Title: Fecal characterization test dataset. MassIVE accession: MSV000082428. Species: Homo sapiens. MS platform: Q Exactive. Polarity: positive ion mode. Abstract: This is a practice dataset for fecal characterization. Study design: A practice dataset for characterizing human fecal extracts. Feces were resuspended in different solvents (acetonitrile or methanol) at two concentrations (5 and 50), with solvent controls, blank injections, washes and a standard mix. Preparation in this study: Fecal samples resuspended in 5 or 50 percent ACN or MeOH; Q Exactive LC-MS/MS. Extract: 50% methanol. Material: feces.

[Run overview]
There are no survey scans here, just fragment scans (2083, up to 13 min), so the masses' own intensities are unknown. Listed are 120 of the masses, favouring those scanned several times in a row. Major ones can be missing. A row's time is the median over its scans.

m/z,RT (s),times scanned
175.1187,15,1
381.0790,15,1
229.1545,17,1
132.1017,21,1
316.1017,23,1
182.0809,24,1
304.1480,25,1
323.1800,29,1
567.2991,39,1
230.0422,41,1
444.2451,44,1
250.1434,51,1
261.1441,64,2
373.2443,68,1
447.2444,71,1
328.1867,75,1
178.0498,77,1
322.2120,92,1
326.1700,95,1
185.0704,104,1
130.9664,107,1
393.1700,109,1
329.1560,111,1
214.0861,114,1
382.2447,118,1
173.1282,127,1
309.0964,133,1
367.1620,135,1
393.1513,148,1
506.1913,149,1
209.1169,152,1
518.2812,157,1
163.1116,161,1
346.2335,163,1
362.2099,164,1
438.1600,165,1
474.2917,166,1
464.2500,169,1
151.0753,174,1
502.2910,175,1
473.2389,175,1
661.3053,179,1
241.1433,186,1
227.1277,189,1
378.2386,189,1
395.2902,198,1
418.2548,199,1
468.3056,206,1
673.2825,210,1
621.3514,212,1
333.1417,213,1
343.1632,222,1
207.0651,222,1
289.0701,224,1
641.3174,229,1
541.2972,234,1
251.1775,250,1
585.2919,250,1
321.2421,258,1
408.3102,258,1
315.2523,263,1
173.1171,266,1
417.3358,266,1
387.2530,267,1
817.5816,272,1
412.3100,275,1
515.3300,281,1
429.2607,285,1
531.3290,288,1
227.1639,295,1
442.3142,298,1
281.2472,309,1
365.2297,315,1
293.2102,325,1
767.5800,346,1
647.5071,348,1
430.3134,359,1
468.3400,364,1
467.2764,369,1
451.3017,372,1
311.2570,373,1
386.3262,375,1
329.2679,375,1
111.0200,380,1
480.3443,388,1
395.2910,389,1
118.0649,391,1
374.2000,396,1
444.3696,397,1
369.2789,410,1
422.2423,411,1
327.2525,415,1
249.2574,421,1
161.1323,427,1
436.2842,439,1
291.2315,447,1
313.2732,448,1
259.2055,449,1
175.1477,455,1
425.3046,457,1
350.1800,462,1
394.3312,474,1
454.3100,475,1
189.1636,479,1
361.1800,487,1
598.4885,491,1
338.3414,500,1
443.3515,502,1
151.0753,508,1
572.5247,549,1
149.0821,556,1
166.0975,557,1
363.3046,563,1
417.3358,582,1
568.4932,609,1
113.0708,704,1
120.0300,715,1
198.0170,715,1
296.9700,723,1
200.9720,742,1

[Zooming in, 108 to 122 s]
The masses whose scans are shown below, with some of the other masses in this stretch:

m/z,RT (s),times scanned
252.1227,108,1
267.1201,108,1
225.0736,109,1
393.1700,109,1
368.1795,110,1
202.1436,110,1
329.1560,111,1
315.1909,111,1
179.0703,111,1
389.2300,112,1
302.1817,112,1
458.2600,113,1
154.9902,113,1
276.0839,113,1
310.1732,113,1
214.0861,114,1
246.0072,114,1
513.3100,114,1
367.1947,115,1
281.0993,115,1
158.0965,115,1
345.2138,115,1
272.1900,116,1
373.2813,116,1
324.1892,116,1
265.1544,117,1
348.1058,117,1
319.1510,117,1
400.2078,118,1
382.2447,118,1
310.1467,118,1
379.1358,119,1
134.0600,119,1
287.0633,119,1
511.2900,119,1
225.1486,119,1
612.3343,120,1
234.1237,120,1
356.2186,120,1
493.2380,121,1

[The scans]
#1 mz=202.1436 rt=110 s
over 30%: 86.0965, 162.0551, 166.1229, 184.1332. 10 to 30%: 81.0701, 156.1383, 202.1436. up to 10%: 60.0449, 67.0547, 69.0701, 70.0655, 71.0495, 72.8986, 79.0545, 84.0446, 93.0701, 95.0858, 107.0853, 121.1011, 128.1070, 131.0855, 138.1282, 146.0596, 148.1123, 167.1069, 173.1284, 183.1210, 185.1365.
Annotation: Likely formula C10H19NO3 ([M+H]+, ion C10H20NO3+).
Peaks:
- 70.0655: C4H8N+
- 71.0495: C4H7O+
- 79.0545: C6H7+
- 81.0701: C6H9+
- 86.0965: C5H12N+
- 93.0701: C7H9+
- 121.1011: C9H13+
- 138.1282: C9H16N+
- 156.1383: C9H18NO+
- 166.1229: C10H16NO+
- 184.1332: C10H18NO2+
- 202.1436: C10H20NO3+ precursor
Possible structures for C10H19NO3 [M+H]+ (probability):
- 10-amino-9-oxodecanoic acid, NCC(=O)CCCCCCCC(=O)O (10%)
- other (90%)

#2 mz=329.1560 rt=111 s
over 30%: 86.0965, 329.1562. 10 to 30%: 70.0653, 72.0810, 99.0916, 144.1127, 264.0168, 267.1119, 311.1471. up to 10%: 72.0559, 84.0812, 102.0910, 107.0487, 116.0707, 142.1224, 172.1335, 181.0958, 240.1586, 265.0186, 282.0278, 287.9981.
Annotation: Neutral losses: H2O to 311.1471. Candidate ion formulas, none certain: C12H21N6O5+, score 0.75. If right, neutral C12H20N6O5, [M+H]+. Assuming C12H21N6O5+: fragment formulas: 311.1471 C12H19N6O4+, 172.1335 C9H18NO2+, 144.1127 C6H14N3O+, 142.1224 C8H16NO+, 116.0707 C5H10NO2+, 107.0487 C7H7O+, 102.0910 C5H12NO+, 99.0916 C5H11N2+, 86.0965 C5H12N+, 84.0812 C5H10N+, 72.0810 C4H10N+, 70.0653 C4H8N+. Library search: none.

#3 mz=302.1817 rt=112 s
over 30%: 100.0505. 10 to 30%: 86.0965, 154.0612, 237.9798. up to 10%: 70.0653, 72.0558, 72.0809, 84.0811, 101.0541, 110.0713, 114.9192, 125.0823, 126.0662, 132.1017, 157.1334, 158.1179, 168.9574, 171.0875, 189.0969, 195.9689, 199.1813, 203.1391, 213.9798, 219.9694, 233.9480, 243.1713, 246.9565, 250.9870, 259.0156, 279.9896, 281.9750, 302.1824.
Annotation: Best ion formula, uncertain: C12H24N5O4+.
Peaks:
- 86.0965: C5H12N+
- 100.0505: C3H6N3O+
- 132.1017: C6H14NO2+
- 154.0612: C6H8N3O2+
- 203.1391: C9H19N2O3+
- 302.1824: C12H24N5O4+ precursor

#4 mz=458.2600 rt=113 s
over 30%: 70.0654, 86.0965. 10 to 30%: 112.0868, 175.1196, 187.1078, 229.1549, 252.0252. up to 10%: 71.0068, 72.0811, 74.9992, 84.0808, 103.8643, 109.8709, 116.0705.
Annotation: Best ion formula, uncertain: C20H36N5O7+. The call may need more than this one scan.
Peaks:
- 70.0654: C4H8N+
- 72.0811: C4H10N+
- 84.0808: C5H10N+
- 86.0965: C5H12N+
- 112.0868: C5H10N3+
- 116.0705: C5H10NO2+
- 175.1196: C6H15N4O2+
- 187.1078: C8H15N2O3+
- 229.1549: C11H21N2O3+
- 252.0252: C9H6N3O6+

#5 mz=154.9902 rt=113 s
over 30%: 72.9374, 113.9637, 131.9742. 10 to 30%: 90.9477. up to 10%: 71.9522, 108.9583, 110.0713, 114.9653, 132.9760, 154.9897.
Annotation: Reads as inorganic or metal-containing ion.

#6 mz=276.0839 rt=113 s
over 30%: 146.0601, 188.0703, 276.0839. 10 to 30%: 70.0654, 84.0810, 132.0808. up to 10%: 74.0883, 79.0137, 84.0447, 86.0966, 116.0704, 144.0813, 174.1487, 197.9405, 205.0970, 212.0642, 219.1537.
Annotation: Likely formula C12H15NO5 ([M+Na]+, ion C12H15NNaO5+). Another ion of the same compound would help confirm this.
Peaks:
- 70.0654: C4H8N+
- 84.0447: C4H6NO+
- 84.0810: C5H10N+
- 86.0966: C5H12N+
- 116.0704: C5H10NO2+
- 132.0808: C9H10N+
- 144.0813: C10H10N+
- 146.0601: C9H8NO+
- 188.0703: C11H10NO2+
- 276.0839: C12H15NNaO5+ precursor

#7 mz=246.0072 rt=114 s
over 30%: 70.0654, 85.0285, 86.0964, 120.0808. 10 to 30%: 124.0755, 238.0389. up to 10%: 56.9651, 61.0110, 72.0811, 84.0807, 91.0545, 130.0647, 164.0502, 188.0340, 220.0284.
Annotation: By mass alone: 91.0545 C7H7+, 85.0285 C4H5O2+. Formula: undetermined. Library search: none.

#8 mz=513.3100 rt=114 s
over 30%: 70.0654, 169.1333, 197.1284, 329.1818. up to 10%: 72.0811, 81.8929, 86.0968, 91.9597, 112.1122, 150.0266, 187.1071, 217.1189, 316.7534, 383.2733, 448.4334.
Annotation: By mass alone: 169.1333 C9H17N2O+, 112.1122 C7H14N+, 86.0968 C5H12N+, 72.0811 C4H10N+, 70.0654 C4H8N+. Possible markers: 70.0654 (proline immonium). Candidate ion formulas, none certain: C25H45N4O5S+, score 0.21. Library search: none.

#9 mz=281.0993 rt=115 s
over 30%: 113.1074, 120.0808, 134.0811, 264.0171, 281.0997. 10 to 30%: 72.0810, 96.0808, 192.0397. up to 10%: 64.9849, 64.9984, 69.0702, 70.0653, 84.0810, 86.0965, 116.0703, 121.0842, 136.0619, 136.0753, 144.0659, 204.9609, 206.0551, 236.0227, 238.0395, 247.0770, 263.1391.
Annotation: Best ion formula, uncertain: C10H21N2O3S2+. The call may need more than this one scan.
Peaks:
- 69.0702: C5H9+
- 70.0653: C4H8N+
- 72.0810: C4H10N+
- 84.0810: C5H10N+
- 86.0965: C5H12N+
- 96.0808: C6H10N+
- 113.1074: C6H13N2+
- 116.0703: C5H10NO2+
- 120.0808: C8H10N+
- 134.0811: C5H12NO3+
- 136.0753: C8H10NO+
- 144.0659: C6H10NO3+
- 281.0997: C10H21N2O3S2+ precursor
Possible structures for C10H20N2O3S2 [M+H]+ (probability):
- H-met-met-oh, CSCCC(N)C(=O)NC(CCSC)C(=O)O (41%)
- other (59%)

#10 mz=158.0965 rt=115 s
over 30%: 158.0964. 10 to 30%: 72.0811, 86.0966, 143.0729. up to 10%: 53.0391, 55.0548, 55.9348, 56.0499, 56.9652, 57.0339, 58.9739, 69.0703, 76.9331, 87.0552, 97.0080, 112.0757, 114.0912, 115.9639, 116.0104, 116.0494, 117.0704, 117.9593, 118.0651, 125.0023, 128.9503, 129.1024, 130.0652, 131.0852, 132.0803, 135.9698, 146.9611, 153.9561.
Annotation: Best ion formula, uncertain: C11H12N+.

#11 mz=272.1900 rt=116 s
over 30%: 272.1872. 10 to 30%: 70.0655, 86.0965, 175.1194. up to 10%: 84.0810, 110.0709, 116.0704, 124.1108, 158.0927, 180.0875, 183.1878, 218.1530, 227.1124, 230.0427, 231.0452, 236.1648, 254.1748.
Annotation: By mass alone: 110.0709 C5H8N3+, 86.0965 C5H12N+, 84.0810 C5H10N+, 70.0655 C4H8N+. Possible markers: 86.0965 (leucine or isoleucine immonium), 84.0810 (lysine or pipecolate immonium), 70.0655 (proline immonium). Formula: undetermined. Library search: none.

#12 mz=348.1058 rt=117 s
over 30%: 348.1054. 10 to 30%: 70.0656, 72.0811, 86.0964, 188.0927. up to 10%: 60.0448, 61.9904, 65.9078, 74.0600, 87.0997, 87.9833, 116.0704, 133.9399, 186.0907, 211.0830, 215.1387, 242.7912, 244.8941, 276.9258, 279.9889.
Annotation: By mass alone: 116.0704 C5H10NO2+, 86.0964 C5H12N+, 74.0600 C3H8NO+, 72.0811 C4H10N+, 70.0656 C4H8N+, 60.0448 C2H6NO+. Possible markers: 86.0964 (leucine or isoleucine immonium), 70.0656 (proline immonium). Formula: undetermined. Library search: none.

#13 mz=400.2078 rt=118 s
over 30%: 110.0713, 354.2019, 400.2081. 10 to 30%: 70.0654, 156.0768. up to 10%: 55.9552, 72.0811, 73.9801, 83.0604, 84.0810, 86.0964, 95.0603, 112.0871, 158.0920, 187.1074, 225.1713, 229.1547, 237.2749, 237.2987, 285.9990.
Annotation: Likely formula C18H29N3O7 ([M+H]+, ion C18H30N3O7+). This scan alone may not settle the call.
Peaks:
- 70.0654: C4H8N+
- 72.0811: C4H10N+
- 83.0604: C4H7N2+
- 84.0810: C5H10N+
- 86.0964: C5H12N+
- 95.0603: C5H7N2+
- 110.0713: C5H8N3+
- 112.0871: C5H10N3+
- 156.0768: C6H10N3O2+
- 158.0920: C6H12N3O2+
- 187.1074: C8H15N2O3+
- 229.1547: C11H21N2O3+
- 354.2019: C17H28N3O5+
- 400.2081: C18H30N3O7+ precursor
Possible structures for C18H29N3O7 [M+H]+ (probability):
- O=C(CCCCCCCC(=O)OCC(O)CO)NC(Cc1cnc[nH]1)C(=O)O (in silico) (9%)
- CCC(CO)(CO)COC(=O)CCCCC(=O)NC(Cc1cnc[nH]1)C(=O)O (in silico) (3%)
- other (88%)

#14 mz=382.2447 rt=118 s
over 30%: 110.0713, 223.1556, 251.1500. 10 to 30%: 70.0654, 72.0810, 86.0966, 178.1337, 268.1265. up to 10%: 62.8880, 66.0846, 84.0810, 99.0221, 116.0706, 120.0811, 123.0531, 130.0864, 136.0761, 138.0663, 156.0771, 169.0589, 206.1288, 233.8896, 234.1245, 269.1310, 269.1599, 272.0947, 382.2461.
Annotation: Likely formula C18H31N5O4 ([M+H]+, ion C18H32N5O4+).
Peaks:
- 70.0654: C4H8N+
- 72.0810: C4H10N+
- 84.0810: C5H10N+
- 86.0966: C5H12N+
- 110.0713: C5H8N3+
- 136.0761: C8H10NO+
- 138.0663: C6H8N3O+
- 178.1337: C10H16N3+
- 223.1556: C11H19N4O+
- 251.1500: C12H19N4O2+
- 269.1599: C12H21N4O3+
- 382.2461: C18H32N5O4+ precursor
Possible structures for C18H31N5O4 [M+H]+ (probability):
- CC(C)CC(NC(=O)C(CC(C)C)NC(=O)C(N)Cc1cnc[nH]1)C(=O)O (16%)
- CCC(C)C(NC(=O)C(CC(C)C)NC(=O)C(N)Cc1cnc[nH]1)C(=O)O (8%)
- CCC(C)C(NC(=O)C(NC(=O)C(N)Cc1cnc[nH]1)C(C)CC)C(=O)O (8%)
- CCC(C)C(NC(=O)C(N)Cc1cnc[nH]1)C(=O)NC(CC(C)C)C(=O)O (6%)
- other (62%)

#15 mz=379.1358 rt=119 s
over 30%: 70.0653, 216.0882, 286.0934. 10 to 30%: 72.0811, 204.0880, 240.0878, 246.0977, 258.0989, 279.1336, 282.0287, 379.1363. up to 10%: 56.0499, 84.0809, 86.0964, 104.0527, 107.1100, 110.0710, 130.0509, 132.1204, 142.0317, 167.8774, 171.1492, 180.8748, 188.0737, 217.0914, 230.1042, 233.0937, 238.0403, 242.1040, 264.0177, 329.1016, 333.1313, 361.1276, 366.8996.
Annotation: Likely formula C15H18N6O6 ([M+H]+, ion C15H19N6O6+).
Peaks:
- 70.0653: C4H8N+
- 72.0811: C4H10N+
- 86.0964: C5H12N+
- 204.0880: C9H10N5O+
- 216.0882: C10H10N5O+
- 230.1042: C11H12N5O+
- 240.0878: C12H10N5O+
- 258.0989: C12H12N5O2+
- 286.0934: C13H12N5O3+
- 379.1363: C15H19N6O6+ precursor
Possible structures for C15H18N6O6 [M+H]+ (probability):
- COC(=O)NC(C(=O)O)C(O)Cc1c(C)nc2n(C)c3nc[nH]c3c(=O)n12 (in silico) (22%)
- other (78%)

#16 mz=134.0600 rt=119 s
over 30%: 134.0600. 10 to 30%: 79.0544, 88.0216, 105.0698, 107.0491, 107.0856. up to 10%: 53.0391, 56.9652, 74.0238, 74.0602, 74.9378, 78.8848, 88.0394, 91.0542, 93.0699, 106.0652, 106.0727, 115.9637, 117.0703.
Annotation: Likely formula C8H7NO ([M+H]+, ion C8H8NO+).

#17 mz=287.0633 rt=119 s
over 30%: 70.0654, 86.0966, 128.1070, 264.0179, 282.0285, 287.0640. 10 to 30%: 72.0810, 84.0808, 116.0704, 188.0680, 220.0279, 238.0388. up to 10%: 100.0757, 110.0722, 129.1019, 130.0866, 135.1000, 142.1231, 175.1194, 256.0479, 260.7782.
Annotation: By mass alone: 130.0866 C6H12NO2+, 129.1019 C6H13N2O+, 116.0704 C5H10NO2+, 100.0757 C5H10NO+, 86.0966 C5H12N+, 84.0808 C5H10N+, 72.0810 C4H10N+, 70.0654 C4H8N+. Possible markers: 86.0966 (leucine or isoleucine immonium), 70.0654 (proline immonium). Formula: undetermined. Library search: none.

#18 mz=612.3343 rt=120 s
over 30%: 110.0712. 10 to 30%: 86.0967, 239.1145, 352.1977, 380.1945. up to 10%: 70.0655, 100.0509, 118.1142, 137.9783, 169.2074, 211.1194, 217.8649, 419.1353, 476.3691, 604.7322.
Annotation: Best ion formula, uncertain: C27H46N7O9+. The call may need more than this one scan.
Peaks:
- 70.0655: C4H8N+
- 86.0967: C5H12N+
- 100.0509: C3H6N3O+
- 110.0712: C5H8N3+
- 211.1194: C9H15N4O2+
- 239.1145: C10H15N4O3+
- 380.1945: C19H28N2O6+•

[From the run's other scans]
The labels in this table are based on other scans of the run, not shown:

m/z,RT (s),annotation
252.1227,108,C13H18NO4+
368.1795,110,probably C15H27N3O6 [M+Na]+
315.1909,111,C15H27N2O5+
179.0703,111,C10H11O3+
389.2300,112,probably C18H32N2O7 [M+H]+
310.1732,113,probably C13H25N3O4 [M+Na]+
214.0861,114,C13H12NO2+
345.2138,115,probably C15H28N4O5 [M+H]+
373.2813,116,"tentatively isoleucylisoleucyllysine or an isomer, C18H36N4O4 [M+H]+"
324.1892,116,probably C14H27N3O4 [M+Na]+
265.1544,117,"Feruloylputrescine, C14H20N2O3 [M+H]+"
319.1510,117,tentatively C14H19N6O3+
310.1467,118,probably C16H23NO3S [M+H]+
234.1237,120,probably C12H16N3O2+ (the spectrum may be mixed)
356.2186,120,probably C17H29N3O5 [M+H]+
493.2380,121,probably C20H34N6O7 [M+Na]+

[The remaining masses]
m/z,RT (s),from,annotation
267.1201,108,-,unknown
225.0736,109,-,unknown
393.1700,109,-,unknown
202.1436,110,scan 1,probably C10H19NO3 [M+H]+
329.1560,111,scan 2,unknown
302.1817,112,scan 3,tentatively C12H24N5O4+
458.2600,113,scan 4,tentatively C20H36N5O7+
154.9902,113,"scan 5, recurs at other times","probably an inorganic or metal-containing ion (perhaps background, or a peak's tail)"
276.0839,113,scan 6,probably C12H15NO5 [M+Na]+
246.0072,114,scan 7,unknown
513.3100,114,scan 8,unknown
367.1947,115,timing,probably [M+Na]+ of the molecule that gives 345.2138 (C15H28N4O5)
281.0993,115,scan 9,tentatively C10H21N2O3S2+
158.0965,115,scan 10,tentatively C11H12N+
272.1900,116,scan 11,unknown
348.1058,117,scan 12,unknown
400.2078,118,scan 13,probably C18H29N3O7 [M+H]+
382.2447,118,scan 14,probably C18H31N5O4 [M+H]+
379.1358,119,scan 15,probably C15H18N6O6 [M+H]+
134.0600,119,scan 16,probably C8H7NO [M+H]+
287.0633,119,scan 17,unknown
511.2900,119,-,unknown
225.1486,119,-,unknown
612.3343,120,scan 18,tentatively C27H46N7O9+

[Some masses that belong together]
- At 115 s, 2 masses probably come from one molecule, C15H28N4O5: 345.2138 [M+H]+ and 367.1947 [M+Na]+.